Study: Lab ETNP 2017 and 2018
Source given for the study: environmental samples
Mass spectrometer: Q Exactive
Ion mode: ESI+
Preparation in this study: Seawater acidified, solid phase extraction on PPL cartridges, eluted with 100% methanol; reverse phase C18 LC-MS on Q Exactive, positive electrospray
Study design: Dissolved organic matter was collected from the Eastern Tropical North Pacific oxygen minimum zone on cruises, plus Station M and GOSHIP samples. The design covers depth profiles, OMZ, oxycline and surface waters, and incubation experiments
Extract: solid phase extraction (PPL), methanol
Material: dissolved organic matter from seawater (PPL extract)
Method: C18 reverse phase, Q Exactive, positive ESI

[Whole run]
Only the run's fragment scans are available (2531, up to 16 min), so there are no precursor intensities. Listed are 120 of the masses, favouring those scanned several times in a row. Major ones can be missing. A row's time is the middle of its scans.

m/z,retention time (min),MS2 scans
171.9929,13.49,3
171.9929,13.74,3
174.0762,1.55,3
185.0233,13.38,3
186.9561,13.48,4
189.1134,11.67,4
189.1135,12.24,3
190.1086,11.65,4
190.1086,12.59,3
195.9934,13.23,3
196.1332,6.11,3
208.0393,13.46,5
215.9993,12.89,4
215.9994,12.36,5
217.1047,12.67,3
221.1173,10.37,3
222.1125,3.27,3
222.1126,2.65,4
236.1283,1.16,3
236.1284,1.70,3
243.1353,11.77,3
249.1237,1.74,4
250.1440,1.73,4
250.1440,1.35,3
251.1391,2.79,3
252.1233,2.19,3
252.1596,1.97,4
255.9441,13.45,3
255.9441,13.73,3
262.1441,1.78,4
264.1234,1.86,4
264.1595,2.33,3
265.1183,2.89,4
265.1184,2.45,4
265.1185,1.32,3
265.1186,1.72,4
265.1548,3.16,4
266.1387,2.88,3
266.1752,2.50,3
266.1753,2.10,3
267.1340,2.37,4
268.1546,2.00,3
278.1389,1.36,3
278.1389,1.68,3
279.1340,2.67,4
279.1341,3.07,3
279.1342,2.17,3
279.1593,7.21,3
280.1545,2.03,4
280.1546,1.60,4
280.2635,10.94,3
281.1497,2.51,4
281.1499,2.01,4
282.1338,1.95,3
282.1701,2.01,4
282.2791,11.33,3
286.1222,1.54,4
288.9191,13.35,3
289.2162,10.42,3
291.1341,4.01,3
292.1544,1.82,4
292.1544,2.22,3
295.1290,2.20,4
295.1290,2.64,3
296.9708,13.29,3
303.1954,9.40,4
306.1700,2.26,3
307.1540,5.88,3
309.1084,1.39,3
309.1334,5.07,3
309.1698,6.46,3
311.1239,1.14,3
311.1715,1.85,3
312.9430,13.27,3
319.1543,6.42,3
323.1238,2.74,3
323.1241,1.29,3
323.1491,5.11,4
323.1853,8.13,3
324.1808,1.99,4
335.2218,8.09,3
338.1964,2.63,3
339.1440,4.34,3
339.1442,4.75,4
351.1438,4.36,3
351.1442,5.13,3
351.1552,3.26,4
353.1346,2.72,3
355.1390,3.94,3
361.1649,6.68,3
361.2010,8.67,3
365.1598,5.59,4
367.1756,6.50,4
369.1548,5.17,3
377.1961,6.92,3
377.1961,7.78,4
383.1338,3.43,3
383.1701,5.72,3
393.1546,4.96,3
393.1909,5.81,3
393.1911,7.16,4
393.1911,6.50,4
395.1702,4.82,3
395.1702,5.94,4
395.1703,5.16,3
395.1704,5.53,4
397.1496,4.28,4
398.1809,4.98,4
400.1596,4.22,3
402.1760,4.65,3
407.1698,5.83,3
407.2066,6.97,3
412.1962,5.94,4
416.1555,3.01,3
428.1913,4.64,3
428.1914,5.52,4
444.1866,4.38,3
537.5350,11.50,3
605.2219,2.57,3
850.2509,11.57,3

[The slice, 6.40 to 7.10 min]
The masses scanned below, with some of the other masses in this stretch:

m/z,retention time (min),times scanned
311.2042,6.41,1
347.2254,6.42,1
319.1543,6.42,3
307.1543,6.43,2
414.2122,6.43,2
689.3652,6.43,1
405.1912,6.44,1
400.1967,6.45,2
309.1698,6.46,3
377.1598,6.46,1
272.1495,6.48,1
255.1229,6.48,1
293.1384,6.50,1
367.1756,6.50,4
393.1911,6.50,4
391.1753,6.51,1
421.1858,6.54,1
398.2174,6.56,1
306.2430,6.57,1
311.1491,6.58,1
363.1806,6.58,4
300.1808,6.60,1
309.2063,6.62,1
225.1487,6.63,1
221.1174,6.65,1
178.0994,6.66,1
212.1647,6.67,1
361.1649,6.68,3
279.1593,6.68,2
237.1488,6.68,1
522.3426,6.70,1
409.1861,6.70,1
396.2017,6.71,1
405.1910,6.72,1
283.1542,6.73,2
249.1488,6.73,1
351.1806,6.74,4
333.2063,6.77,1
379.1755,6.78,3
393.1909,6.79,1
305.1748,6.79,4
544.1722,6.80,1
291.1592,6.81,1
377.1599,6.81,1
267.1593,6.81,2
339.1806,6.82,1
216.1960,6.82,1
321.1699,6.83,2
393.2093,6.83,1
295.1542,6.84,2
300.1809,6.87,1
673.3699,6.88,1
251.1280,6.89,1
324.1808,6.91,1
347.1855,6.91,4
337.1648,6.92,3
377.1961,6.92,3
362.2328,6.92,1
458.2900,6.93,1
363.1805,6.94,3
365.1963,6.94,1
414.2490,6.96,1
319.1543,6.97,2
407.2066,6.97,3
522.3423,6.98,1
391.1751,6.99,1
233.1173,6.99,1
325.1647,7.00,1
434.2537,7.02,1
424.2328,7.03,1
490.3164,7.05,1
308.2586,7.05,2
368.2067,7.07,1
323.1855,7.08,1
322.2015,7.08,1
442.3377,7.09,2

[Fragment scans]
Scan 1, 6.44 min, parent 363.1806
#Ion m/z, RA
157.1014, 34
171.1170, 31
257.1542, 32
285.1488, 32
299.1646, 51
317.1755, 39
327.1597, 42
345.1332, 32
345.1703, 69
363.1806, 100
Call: Likely formula C20H26O6 ([M+H]+, ion C20H27O6+).
Annotated peaks:
  m/z 363.1806 C20H27O6+ (precursor)
  m/z 345.1703 C20H25O5+ loss of H2O
  m/z 327.1597 C20H23O4+ loss of 2 H2O
  m/z 317.1755 C19H25O4+ loss of CH2O2
  m/z 299.1646 C19H23O3+ loss of CH2O2 + H2O
  m/z 285.1488 C18H21O3+ loss of C2H6O3
  m/z 257.1542 C17H21O2+
  m/z 171.1170 C13H15+
  m/z 157.1014 C12H13+

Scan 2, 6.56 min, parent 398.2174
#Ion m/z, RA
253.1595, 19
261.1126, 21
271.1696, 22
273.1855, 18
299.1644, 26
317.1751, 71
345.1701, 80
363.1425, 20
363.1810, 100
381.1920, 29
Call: Likely formula C20H28O7 ([M+NH4]+, ion C20H32NO7+).
Annotated peaks:
  m/z 381.1920 C20H29O7+ loss of NH3
  m/z 363.1810 C20H27O6+ loss of H2O + NH3
  m/z 345.1701 C20H25O5+ loss of 2 H2O + NH3
  m/z 317.1751 C19H25O4+
  m/z 299.1644 C19H23O3+
  m/z 273.1855 C18H25O2+
  m/z 271.1696 C18H23O2+
  m/z 253.1595 C18H21O+

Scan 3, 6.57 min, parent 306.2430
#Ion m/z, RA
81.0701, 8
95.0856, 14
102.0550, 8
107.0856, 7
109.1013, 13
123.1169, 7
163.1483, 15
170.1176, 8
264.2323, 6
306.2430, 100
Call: The ion is C19H32NO2+.
Annotated peaks:
  m/z 306.2430 C19H32NO2+ (precursor)
  m/z 264.2323 C17H30NO+ loss of C2H2O
  m/z 170.1176 C9H16NO2+
  m/z 163.1483 C12H19+
  m/z 123.1169 C9H15+
  m/z 109.1013 C8H13+
  m/z 107.0856 C8H11+
  m/z 102.0550 C4H8NO2+
  m/z 95.0856 C7H11+
  m/z 81.0701 C6H9+

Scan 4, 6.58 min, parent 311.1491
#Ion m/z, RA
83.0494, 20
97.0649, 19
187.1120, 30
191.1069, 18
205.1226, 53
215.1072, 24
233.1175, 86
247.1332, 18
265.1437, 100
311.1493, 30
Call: Likely formula C16H22O6 ([M+H]+, ion C16H23O6+).
Annotated peaks:
  m/z 311.1493 C16H23O6+ (precursor)
  m/z 265.1437 C15H21O4+ loss of CH2O2
  m/z 247.1332 C15H19O3+ loss of CH2O2 + H2O
  m/z 233.1175 C14H17O3+ loss of C2H6O3
  m/z 215.1072 C14H15O2+
  m/z 205.1226 C13H17O2+
  m/z 191.1069 C12H15O2+
  m/z 187.1120 C13H15O+
  m/z 97.0649 C6H9O+
  m/z 83.0494 C5H7O+

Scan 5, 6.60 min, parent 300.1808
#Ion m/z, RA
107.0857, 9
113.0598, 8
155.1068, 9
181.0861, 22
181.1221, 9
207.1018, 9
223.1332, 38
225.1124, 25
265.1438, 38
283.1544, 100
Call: Likely formula C15H22O5 ([M+NH4]+, ion C15H26NO5+).
Annotated peaks:
  m/z 283.1544 C15H23O5+ loss of NH3
  m/z 265.1438 C15H21O4+ loss of H2O + NH3
  m/z 225.1124 C12H17O4+ loss of C3H9NO
  m/z 223.1332 C13H19O3+ loss of C2H7NO2
  m/z 207.1018 C12H15O3+
  m/z 181.1221 C11H17O2+
  m/z 181.0861 C10H13O3+
  m/z 155.1068 C9H15O2+
  m/z 113.0598 C6H9O2+
  m/z 107.0857 C8H11+

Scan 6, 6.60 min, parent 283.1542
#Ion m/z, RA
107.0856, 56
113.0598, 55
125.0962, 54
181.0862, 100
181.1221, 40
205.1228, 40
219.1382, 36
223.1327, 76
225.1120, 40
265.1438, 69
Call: The ion is C15H23O5+.
Annotated peaks:
  m/z 265.1438 C15H21O4+ loss of H2O
  m/z 225.1120 C12H17O4+ loss of C3H6O
  m/z 223.1327 C13H19O3+ loss of C2H4O2
  m/z 219.1382 C14H19O2+ loss of CH2O2 + H2O
  m/z 205.1228 C13H17O2+ loss of C2H6O3
  m/z 181.1221 C11H17O2+
  m/z 181.0862 C10H13O3+
  m/z 125.0962 C8H13O+
  m/z 113.0598 C6H9O2+
  m/z 107.0856 C8H11+

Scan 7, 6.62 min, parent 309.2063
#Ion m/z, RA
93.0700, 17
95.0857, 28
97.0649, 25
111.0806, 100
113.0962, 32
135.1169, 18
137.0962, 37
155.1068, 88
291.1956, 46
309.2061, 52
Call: The ion is C18H29O4+.
Annotated peaks:
  m/z 309.2061 C18H29O4+ (precursor)
  m/z 291.1956 C18H27O3+ loss of H2O
  m/z 155.1068 C9H15O2+
  m/z 137.0962 C9H13O+
  m/z 135.1169 C10H15+
  m/z 113.0962 C7H13O+
  m/z 111.0806 C7H11O+
  m/z 97.0649 C6H9O+
  m/z 95.0857 C7H11+
  m/z 93.0700 C7H9+

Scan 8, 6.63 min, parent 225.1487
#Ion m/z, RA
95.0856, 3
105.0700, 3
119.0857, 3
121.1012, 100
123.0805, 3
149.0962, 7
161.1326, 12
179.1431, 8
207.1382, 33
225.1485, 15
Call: Likely formula C13H20O3 ([M+H]+, ion C13H21O3+).
Annotated peaks:
  m/z 225.1485 C13H21O3+ (precursor)
  m/z 207.1382 C13H19O2+ loss of H2O
  m/z 179.1431 C12H19O+ loss of CH2O2
  m/z 161.1326 C12H17+ loss of CH2O2 + H2O
  m/z 149.0962 C10H13O+ loss of C3H8O2

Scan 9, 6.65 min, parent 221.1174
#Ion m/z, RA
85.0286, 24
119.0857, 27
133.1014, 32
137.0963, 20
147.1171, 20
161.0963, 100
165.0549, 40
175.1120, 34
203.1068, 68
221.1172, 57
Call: The ion is C13H17O3+.
Annotated peaks:
  m/z 221.1172 C13H17O3+ (precursor)
  m/z 203.1068 C13H15O2+ loss of H2O
  m/z 175.1120 C12H15O+ loss of CH2O2
  m/z 165.0549 C9H9O3+ loss of C4H8
  m/z 161.0963 C11H13O+ loss of C2H4O2
  m/z 147.1171 C11H15+ loss of C2H2O3
  m/z 137.0963 C9H13O+ loss of C4H4O2
  m/z 119.0857 C9H11+
  m/z 85.0286 C4H5O2+

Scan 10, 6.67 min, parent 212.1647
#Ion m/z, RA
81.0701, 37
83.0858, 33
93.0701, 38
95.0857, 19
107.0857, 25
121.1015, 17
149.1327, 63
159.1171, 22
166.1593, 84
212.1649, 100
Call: The ion is C12H22NO2+.
Annotated peaks:
  m/z 212.1649 C12H22NO2+ (precursor)
  m/z 166.1593 C11H20N+ loss of CH2O2
  m/z 159.1171 C12H15+ loss of 2 H2O + NH3
  m/z 149.1327 C11H17+ loss of CH5NO2
  m/z 107.0857 C8H11+
  m/z 95.0857 C7H11+
  m/z 93.0701 C7H9+
  m/z 83.0858 C6H11+
  m/z 81.0701 C6H9+

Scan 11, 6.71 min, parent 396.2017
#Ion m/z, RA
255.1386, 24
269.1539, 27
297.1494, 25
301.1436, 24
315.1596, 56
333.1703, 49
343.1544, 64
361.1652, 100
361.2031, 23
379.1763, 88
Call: Likely formula C20H26O7 ([M+NH4]+, ion C20H30NO7+).
Annotated peaks:
  m/z 379.1763 C20H27O7+ loss of NH3
  m/z 361.1652 C20H25O6+ loss of H2O + NH3
  m/z 343.1544 C20H23O5+ loss of 2 H2O + NH3
  m/z 333.1703 C19H25O5+ loss of CH5NO2
  m/z 315.1596 C19H23O4+
  m/z 301.1436 C18H21O4+
  m/z 297.1494 C19H21O3+
  m/z 269.1539 C18H21O2+
  m/z 255.1386 C17H19O2+

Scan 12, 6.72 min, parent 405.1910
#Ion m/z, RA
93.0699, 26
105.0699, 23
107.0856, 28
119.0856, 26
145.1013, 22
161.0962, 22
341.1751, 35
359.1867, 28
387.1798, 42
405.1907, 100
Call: Likely formula C22H28O7 ([M+H]+, ion C22H29O7+).
Annotated peaks:
  m/z 405.1907 C22H29O7+ (precursor)
  m/z 387.1798 C22H27O6+ loss of H2O
  m/z 341.1751 C21H25O4+ loss of CH2O2 + H2O
  m/z 161.0962 C11H13O+
  m/z 119.0856 C9H11+
  m/z 107.0856 C8H11+
  m/z 105.0699 C8H9+
  m/z 93.0699 C7H9+

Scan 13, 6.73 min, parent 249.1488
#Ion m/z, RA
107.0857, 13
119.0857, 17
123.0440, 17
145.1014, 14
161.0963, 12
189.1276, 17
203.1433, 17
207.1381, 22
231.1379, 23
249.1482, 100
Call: The ion is C15H21O3+.
Annotated peaks:
  m/z 249.1482 C15H21O3+ (precursor)
  m/z 231.1379 C15H19O2+ loss of H2O
  m/z 207.1381 C13H19O2+ loss of C2H2O
  m/z 203.1433 C14H19O+ loss of CH2O2
  m/z 189.1276 C13H17O+ loss of C2H4O2
  m/z 161.0963 C11H13O+ loss of C4H8O2
  m/z 123.0440 C7H7O2+
  m/z 119.0857 C9H11+
  m/z 107.0857 C8H11+

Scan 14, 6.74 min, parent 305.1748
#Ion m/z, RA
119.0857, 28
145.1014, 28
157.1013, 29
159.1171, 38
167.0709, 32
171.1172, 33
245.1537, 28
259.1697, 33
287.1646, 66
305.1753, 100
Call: The ion is C18H25O4+.
Annotated peaks:
  m/z 305.1753 C18H25O4+ (precursor)
  m/z 287.1646 C18H23O3+ loss of H2O
  m/z 259.1697 C17H23O2+ loss of CH2O2
  m/z 245.1537 C16H21O2+ loss of C2H4O2
  m/z 171.1172 C13H15+
  m/z 167.0709 C9H11O3+
  m/z 159.1171 C12H15+
  m/z 157.1013 C12H13+
  m/z 119.0857 C9H11+

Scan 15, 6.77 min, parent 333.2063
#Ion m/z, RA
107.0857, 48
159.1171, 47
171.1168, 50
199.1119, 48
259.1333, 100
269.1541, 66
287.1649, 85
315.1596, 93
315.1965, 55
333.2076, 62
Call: The ion is C20H29O4+.
Annotated peaks:
  m/z 333.2076 C20H29O4+ (precursor)
  m/z 315.1965 C20H27O3+ loss of H2O
  m/z 287.1649 C18H23O3+ loss of C2H6O
  m/z 269.1541 C18H21O2+
  m/z 259.1333 C16H19O3+ loss of C4H10O
  m/z 199.1119 C14H15O+
  m/z 171.1168 C13H15+
  m/z 159.1171 C12H15+
  m/z 107.0857 C8H11+

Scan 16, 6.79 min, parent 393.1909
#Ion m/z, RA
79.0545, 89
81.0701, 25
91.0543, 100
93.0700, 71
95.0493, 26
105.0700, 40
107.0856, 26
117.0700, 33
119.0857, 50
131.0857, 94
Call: Likely formula C21H28O7 ([M+H]+, ion C21H29O7+).
Annotated peaks:
  m/z 131.0857 C10H11+
  m/z 119.0857 C9H11+
  m/z 117.0700 C9H9+
  m/z 107.0856 C8H11+
  m/z 105.0700 C8H9+
  m/z 95.0493 C6H7O+
  m/z 93.0700 C7H9+
  m/z 91.0543 C7H7+
  m/z 81.0701 C6H9+
  m/z 79.0545 C6H7+

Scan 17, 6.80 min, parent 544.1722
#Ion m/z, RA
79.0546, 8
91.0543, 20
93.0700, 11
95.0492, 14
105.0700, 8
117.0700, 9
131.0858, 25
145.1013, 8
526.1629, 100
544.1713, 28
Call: Mass differences fit H2O to 526.1629. By mass alone: 131.0858 C10H11+, 117.0700 C9H9+, 105.0700 C8H9+, 95.0492 C6H7O+, 93.0700 C7H9+, 91.0543 C7H7+, 79.0546 C6H7+. Often a marker: 91.0543 (benzyl or tropylium); isomers are possible.

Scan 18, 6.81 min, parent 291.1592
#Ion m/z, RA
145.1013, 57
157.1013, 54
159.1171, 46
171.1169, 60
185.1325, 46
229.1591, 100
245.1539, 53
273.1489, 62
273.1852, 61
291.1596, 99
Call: The ion is C17H23O4+.
Annotated peaks:
  m/z 291.1596 C17H23O4+ (precursor)
  m/z 273.1489 C17H21O3+ loss of H2O
  m/z 245.1539 C16H21O2+ loss of CH2O2
  m/z 229.1591 C16H21O+ loss of CH2O3
  m/z 185.1325 C14H17+
  m/z 171.1169 C13H15+
  m/z 159.1171 C12H15+
  m/z 157.1013 C12H13+

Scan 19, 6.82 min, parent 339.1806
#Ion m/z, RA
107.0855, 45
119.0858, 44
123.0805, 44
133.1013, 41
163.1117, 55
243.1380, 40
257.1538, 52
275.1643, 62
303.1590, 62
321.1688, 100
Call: The ion is C18H27O6+.
Annotated peaks:
  m/z 321.1688 C18H25O5+ loss of H2O
  m/z 303.1590 C18H23O4+ loss of 2 H2O
  m/z 275.1643 C17H23O3+ loss of CH2O2 + H2O
  m/z 257.1538 C17H21O2+
  m/z 243.1380 C16H19O2+
  m/z 163.1117 C11H15O+
  m/z 119.0858 C9H11+
  m/z 107.0855 C8H11+

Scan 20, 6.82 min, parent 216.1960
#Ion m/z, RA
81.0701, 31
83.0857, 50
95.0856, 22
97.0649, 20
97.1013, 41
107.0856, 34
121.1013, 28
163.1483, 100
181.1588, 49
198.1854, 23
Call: The ion is C12H26NO2+.
Annotated peaks:
  m/z 198.1854 C12H24NO+ loss of H2O
  m/z 181.1588 C12H21O+ loss of H2O + NH3
  m/z 163.1483 C12H19+ loss of 2 H2O + NH3
  m/z 107.0856 C8H11+
  m/z 97.1013 C7H13+
  m/z 97.0649 C6H9O+
  m/z 95.0856 C7H11+
  m/z 83.0857 C6H11+
  m/z 81.0701 C6H9+

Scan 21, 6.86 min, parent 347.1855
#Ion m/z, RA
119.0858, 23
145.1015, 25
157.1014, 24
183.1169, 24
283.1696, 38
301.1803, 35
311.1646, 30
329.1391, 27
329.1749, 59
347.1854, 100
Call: The ion is C20H27O5+.
Annotated peaks:
  m/z 347.1854 C20H27O5+ (precursor)
  m/z 329.1749 C20H25O4+ loss of H2O
  m/z 311.1646 C20H23O3+ loss of 2 H2O
  m/z 301.1803 C19H25O3+ loss of CH2O2
  m/z 283.1696 C19H23O2+ loss of CH2O2 + H2O
  m/z 183.1169 C14H15+
  m/z 157.1014 C12H13+
  m/z 119.0858 C9H11+

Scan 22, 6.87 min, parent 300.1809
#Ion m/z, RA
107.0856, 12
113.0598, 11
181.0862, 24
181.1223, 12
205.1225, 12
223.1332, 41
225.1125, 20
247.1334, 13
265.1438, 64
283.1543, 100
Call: Likely formula C15H22O5 ([M+NH4]+, ion C15H26NO5+).
Annotated peaks:
  m/z 283.1543 C15H23O5+ loss of NH3
  m/z 265.1438 C15H21O4+ loss of H2O + NH3
  m/z 247.1334 C15H19O3+ loss of 2 H2O + NH3
  m/z 225.1125 C12H17O4+ loss of C3H9NO
  m/z 223.1332 C13H19O3+ loss of C2H7NO2
  m/z 205.1225 C13H17O2+
  m/z 181.1223 C11H17O2+
  m/z 181.0862 C10H13O3+
  m/z 113.0598 C6H9O2+
  m/z 107.0856 C8H11+

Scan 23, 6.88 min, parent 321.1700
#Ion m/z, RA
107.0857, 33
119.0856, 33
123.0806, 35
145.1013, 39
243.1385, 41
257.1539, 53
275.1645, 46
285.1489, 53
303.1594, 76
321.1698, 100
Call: The ion is C18H25O5+.
Annotated peaks:
  m/z 321.1698 C18H25O5+ (precursor)
  m/z 303.1594 C18H23O4+ loss of H2O
  m/z 285.1489 C18H21O3+ loss of 2 H2O
  m/z 275.1645 C17H23O3+ loss of CH2O2
  m/z 257.1539 C17H21O2+ loss of CH2O2 + H2O
  m/z 243.1385 C16H19O2+ loss of C2H6O3
  m/z 119.0856 C9H11+
  m/z 107.0857 C8H11+

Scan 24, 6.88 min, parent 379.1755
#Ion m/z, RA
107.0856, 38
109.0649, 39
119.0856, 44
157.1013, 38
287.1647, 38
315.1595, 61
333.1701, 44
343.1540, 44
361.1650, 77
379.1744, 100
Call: Likely formula C20H26O7 ([M+H]+, ion C20H27O7+).
Annotated peaks:
  m/z 379.1744 C20H27O7+ (precursor)
  m/z 361.1650 C20H25O6+ loss of H2O
  m/z 343.1540 C20H23O5+ loss of 2 H2O
  m/z 333.1701 C19H25O5+ loss of CH2O2
  m/z 315.1595 C19H23O4+ loss of CH2O2 + H2O
  m/z 287.1647 C18H23O3+ loss of C2H4O4
  m/z 157.1013 C12H13+
  m/z 119.0856 C9H11+
  m/z 109.0649 C7H9O+
  m/z 107.0856 C8H11+

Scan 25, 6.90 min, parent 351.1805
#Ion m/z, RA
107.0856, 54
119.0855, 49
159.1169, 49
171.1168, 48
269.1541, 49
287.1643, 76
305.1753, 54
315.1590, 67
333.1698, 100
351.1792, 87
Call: Likely formula C19H26O6 ([M+H]+, ion C19H27O6+).
Annotated peaks:
  m/z 351.1792 C19H27O6+ (precursor)
  m/z 333.1698 C19H25O5+ loss of H2O
  m/z 315.1590 C19H23O4+ loss of 2 H2O
  m/z 305.1753 C18H25O4+ loss of CH2O2
  m/z 287.1643 C18H23O3+ loss of CH2O2 + H2O
  m/z 269.1541 C18H21O2+
  m/z 171.1168 C13H15+
  m/z 159.1169 C12H15+
  m/z 119.0855 C9H11+
  m/z 107.0856 C8H11+

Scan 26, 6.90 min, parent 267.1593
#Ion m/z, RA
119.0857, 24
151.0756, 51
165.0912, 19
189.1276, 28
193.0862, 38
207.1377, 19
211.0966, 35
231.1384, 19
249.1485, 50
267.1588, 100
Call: Level 3: related to the [M+H]+ ion of parthenolide, C=C1C(=O)OC2C1CCC(C)=CCCC1(C)OC21, with +H2O (+18.0106 Da). 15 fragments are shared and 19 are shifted. Ion formula C15H23O4+. Treat the relationship as a lead only.
Annotated peaks:
  m/z 267.1588 C15H23O4+ (precursor)
  m/z 249.1485 C15H21O3+ loss of H2O
  m/z 231.1384 C15H19O2+ loss of 2 H2O
  m/z 207.1377 C13H19O2+ loss of C2H4O2
  m/z 193.0862 C11H13O3+ loss of C4H10O
  m/z 189.1276 C13H17O+ loss of C2H6O3
  m/z 165.0912 C10H13O2+
  m/z 151.0756 C9H11O2+
  m/z 119.0857 C9H11+

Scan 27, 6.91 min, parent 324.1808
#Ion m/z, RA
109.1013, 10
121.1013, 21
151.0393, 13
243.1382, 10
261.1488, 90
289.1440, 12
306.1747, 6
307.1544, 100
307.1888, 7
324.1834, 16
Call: The ion is C17H26NO5+.
Annotated peaks:
  m/z 324.1834 C17H26NO5+ (precursor)
  m/z 307.1544 C17H23O5+ loss of NH3
  m/z 289.1440 C17H21O4+ loss of H2O + NH3
  m/z 261.1488 C16H21O3+ loss of CH5NO2
  m/z 243.1382 C16H19O2+
  m/z 151.0393 C8H7O3+
  m/z 109.1013 C8H13+

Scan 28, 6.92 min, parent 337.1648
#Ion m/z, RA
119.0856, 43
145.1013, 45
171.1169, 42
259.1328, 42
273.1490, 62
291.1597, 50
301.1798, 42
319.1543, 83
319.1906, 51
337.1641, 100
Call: Likely formula C18H24O6 ([M+H]+, ion C18H25O6+).
Annotated peaks:
  m/z 337.1641 C18H25O6+ (precursor)
  m/z 319.1543 C18H23O5+ loss of H2O
  m/z 291.1597 C17H23O4+ loss of CH2O2
  m/z 273.1490 C17H21O3+ loss of CH2O2 + H2O
  m/z 259.1328 C16H19O3+ loss of C2H6O3
  m/z 171.1169 C13H15+
  m/z 119.0856 C9H11+

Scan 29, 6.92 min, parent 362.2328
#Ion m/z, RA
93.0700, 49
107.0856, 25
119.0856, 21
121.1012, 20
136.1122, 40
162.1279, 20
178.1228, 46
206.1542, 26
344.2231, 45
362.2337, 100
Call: Likely formula C21H31NO4 ([M+H]+, ion C21H32NO4+).
Annotated peaks:
  m/z 362.2337 C21H32NO4+ (precursor)
  m/z 344.2231 C21H30NO3+ loss of H2O
  m/z 206.1542 C13H20NO+
  m/z 178.1228 C11H16NO+
  m/z 162.1279 C11H16N+
  m/z 136.1122 C9H14N+
  m/z 119.0856 C9H11+
  m/z 107.0856 C8H11+
  m/z 93.0700 C7H9+

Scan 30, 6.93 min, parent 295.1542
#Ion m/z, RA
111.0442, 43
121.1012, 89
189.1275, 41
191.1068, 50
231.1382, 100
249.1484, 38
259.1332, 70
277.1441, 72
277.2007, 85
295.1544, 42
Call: Likely formula C16H22O5 ([M+H]+, ion C16H23O5+).
Annotated peaks:
  m/z 295.1544 C16H23O5+ (precursor)
  m/z 277.1441 C16H21O4+ loss of H2O
  m/z 259.1332 C16H19O3+ loss of 2 H2O
  m/z 249.1484 C15H21O3+ loss of CH2O2
  m/z 231.1382 C15H19O2+ loss of CH2O2 + H2O
  m/z 191.1068 C12H15O2+
  m/z 189.1275 C13H17O+
  m/z 111.0442 C6H7O2+

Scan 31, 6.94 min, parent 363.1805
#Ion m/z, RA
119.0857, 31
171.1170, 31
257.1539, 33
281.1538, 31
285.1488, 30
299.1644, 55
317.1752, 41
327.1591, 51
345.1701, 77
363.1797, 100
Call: Likely formula C20H26O6 ([M+H]+, ion C20H27O6+).
Annotated peaks:
  m/z 363.1797 C20H27O6+ (precursor)
  m/z 345.1701 C20H25O5+ loss of H2O
  m/z 327.1591 C20H23O4+ loss of 2 H2O
  m/z 317.1752 C19H25O4+ loss of CH2O2
  m/z 299.1644 C19H23O3+ loss of CH2O2 + H2O
  m/z 285.1488 C18H21O3+ loss of C2H6O3
  m/z 281.1538 C19H21O2+
  m/z 257.1539 C17H21O2+
  m/z 171.1170 C13H15+
  m/z 119.0857 C9H11+

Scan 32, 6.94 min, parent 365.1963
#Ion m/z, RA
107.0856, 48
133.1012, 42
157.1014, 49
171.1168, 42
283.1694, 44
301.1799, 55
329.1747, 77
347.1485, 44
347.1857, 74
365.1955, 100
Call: Likely formula C20H28O6 ([M+H]+, ion C20H29O6+).
Annotated peaks:
  m/z 365.1955 C20H29O6+ (precursor)
  m/z 347.1857 C20H27O5+ loss of H2O
  m/z 329.1747 C20H25O4+ loss of 2 H2O
  m/z 301.1799 C19H25O3+ loss of CH2O2 + H2O
  m/z 283.1694 C19H23O2+
  m/z 171.1168 C13H15+
  m/z 157.1014 C12H13+
  m/z 107.0856 C8H11+

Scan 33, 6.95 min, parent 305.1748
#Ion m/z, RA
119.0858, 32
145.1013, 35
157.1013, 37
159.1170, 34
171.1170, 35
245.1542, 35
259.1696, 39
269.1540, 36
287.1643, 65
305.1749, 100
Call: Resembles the [M+H]+ spectrum of parthenolide (C=C1C(=O)OC2C1CCC(C)=CCCC1(C)OC21, m/z 249.1485); the precursor differs by +C3H4O. (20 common, 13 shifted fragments) Likely C18H24O4, observed as [M+H]+. The link is tentative.
Annotated peaks:
  m/z 305.1749 C18H25O4+ (precursor)
  m/z 287.1643 C18H23O3+ loss of H2O
  m/z 269.1540 C18H21O2+ loss of 2 H2O
  m/z 259.1696 C17H23O2+ loss of CH2O2
  m/z 245.1542 C16H21O2+ loss of C2H4O2
  m/z 171.1170 C13H15+
  m/z 159.1170 C12H15+
  m/z 157.1013 C12H13+
  m/z 119.0858 C9H11+

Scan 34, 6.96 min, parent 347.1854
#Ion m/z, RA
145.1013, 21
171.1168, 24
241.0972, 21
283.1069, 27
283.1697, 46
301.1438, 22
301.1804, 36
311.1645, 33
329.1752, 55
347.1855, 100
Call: The ion is C20H27O5+.
Annotated peaks:
  m/z 347.1855 C20H27O5+ (precursor)
  m/z 329.1752 C20H25O4+ loss of H2O
  m/z 311.1645 C20H23O3+ loss of 2 H2O
  m/z 301.1804 C19H25O3+ loss of CH2O2
  m/z 301.1438 C18H21O4+ loss of C2H6O
  m/z 283.1697 C19H23O2+ loss of CH2O2 + H2O
  m/z 171.1168 C13H15+

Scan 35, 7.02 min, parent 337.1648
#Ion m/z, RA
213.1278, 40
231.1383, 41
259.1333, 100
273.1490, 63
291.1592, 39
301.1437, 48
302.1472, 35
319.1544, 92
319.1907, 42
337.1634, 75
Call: Likely formula C18H24O6 ([M+H]+, ion C18H25O6+).
Annotated peaks:
  m/z 337.1634 C18H25O6+ (precursor)
  m/z 319.1544 C18H23O5+ loss of H2O
  m/z 301.1437 C18H21O4+ loss of 2 H2O
  m/z 291.1592 C17H23O4+ loss of CH2O2
  m/z 273.1490 C17H21O3+ loss of CH2O2 + H2O
  m/z 259.1333 C16H19O3+ loss of C2H6O3
  m/z 231.1383 C15H19O2+
  m/z 213.1278 C15H17O+

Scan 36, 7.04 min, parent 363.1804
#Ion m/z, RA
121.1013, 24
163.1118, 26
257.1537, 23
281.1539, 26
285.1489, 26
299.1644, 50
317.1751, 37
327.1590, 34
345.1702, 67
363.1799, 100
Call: Likely formula C20H26O6 ([M+H]+, ion C20H27O6+).
Annotated peaks:
  m/z 363.1799 C20H27O6+ (precursor)
  m/z 345.1702 C20H25O5+ loss of H2O
  m/z 327.1590 C20H23O4+ loss of 2 H2O
  m/z 317.1751 C19H25O4+ loss of CH2O2
  m/z 299.1644 C19H23O3+ loss of CH2O2 + H2O
  m/z 285.1489 C18H21O3+ loss of C2H6O3
  m/z 281.1539 C19H21O2+
  m/z 257.1537 C17H21O2+
  m/z 163.1118 C11H15O+

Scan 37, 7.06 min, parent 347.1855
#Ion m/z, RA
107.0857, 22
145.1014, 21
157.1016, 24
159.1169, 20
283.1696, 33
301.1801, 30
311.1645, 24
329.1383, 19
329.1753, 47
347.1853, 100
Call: The ion is C20H27O5+.
Annotated peaks:
  m/z 347.1853 C20H27O5+ (precursor)
  m/z 329.1753 C20H25O4+ loss of H2O
  m/z 311.1645 C20H23O3+ loss of 2 H2O
  m/z 301.1801 C19H25O3+ loss of CH2O2
  m/z 283.1696 C19H23O2+ loss of CH2O2 + H2O
  m/z 159.1169 C12H15+
  m/z 157.1016 C12H13+
  m/z 107.0857 C8H11+

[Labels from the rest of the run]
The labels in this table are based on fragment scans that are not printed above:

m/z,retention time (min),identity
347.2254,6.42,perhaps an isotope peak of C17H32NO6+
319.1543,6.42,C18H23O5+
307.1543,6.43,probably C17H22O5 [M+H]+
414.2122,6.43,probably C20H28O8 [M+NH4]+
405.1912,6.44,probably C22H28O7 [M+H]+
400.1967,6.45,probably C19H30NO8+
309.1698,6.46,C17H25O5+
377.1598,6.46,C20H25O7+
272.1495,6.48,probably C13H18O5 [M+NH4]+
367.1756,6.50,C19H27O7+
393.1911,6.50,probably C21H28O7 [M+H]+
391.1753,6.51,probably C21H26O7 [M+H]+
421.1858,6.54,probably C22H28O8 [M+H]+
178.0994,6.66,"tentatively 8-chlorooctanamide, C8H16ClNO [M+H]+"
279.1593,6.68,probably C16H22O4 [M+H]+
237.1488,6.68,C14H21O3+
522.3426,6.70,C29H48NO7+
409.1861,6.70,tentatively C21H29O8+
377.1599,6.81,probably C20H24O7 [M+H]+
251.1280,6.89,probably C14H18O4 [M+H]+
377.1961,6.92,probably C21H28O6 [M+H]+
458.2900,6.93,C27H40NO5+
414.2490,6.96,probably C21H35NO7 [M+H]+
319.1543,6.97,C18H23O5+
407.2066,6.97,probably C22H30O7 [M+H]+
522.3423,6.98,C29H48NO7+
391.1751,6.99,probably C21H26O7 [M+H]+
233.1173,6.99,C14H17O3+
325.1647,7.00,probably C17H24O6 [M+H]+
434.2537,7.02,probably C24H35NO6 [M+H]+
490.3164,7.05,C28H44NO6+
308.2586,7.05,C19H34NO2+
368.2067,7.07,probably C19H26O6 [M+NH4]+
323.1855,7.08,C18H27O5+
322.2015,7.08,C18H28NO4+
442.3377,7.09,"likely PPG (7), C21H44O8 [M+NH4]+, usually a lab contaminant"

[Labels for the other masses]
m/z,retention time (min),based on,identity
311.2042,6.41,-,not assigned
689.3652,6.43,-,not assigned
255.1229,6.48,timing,probably [M+H]+ of the molecule that gives 272.1495 (C13H18O5)
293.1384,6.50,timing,probably [M+H-H2O]+ of the molecule that gives 311.1491 (C16H22O6)
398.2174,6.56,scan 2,probably C20H28O7 [M+NH4]+
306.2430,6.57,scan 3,C19H32NO2+
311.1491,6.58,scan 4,probably C16H22O6 [M+H]+
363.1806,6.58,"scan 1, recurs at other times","probably C20H26O6 [M+H]+ (perhaps background, or a peak's tail)"
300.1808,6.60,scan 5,probably C15H22O5 [M+NH4]+
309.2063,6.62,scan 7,C18H29O4+
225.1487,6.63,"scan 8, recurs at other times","probably C13H20O3 [M+H]+ (perhaps background, or a peak's tail)"
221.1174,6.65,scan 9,C13H17O3+
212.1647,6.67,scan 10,C12H22NO2+
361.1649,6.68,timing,probably [M+H-H2O]+ of the molecule that gives 396.2017 (C20H26O7)
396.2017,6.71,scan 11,probably C20H26O7 [M+NH4]+
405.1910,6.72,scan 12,probably C22H28O7 [M+H]+
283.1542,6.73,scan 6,C15H23O5+
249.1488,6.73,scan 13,C15H21O3+
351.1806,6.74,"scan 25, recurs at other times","probably C19H26O6 [M+H]+ (perhaps background, or a peak's tail)"
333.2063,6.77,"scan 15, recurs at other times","C20H29O4+ (perhaps background, or a peak's tail)"
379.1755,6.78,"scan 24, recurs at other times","probably C20H26O7 [M+H]+ (perhaps background, or a peak's tail)"
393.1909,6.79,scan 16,probably C21H28O7 [M+H]+
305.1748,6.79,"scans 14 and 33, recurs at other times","probably C18H24O4 [M+H]+ (perhaps background, or a peak's tail)"
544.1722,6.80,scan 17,not assigned
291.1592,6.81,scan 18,C17H23O4+
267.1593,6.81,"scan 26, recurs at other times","C15H23O4+ (perhaps background, or a peak's tail)"
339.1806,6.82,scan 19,C18H27O6+
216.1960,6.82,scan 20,C12H26NO2+
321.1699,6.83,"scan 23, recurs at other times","C18H25O5+ (perhaps background, or a peak's tail)"
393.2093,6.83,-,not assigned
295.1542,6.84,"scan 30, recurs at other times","probably C16H22O5 [M+H]+ (perhaps background, or a peak's tail)"
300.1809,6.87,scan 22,probably C15H22O5 [M+NH4]+
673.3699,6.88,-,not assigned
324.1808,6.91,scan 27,C17H26NO5+
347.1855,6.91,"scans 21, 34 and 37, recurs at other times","C20H27O5+ (perhaps background, or a peak's tail)"
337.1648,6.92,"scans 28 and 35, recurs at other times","probably C18H24O6 [M+H]+ (perhaps background, or a peak's tail)"
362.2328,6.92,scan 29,probably C21H31NO4 [M+H]+
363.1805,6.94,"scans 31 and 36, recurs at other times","probably C20H26O6 [M+H]+ (perhaps background, or a peak's tail)"
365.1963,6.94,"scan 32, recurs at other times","probably C20H28O6 [M+H]+ (perhaps background, or a peak's tail)"
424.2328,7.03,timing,probably [M+NH4]+ of the molecule that gives 407.2066 (C22H30O7)

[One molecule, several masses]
- At 6.48 min, 2 masses probably come from one molecule, C13H18O5: 272.1495 [M+NH4]+ and 255.1229 [M+H]+.
- At 6.58 min, 2 masses probably come from one molecule, C16H22O6: 311.1491 [M+H]+ and 293.1384 [M+H-H2O]+.
- At 6.71 min, 2 masses probably come from one molecule, C20H26O7: 396.2017 [M+NH4]+ and 361.1649 [M+H-H2O]+.
- At 6.97 min, 2 masses probably come from one molecule, C22H30O7: 407.2066 [M+H]+ and 424.2328 [M+NH4]+.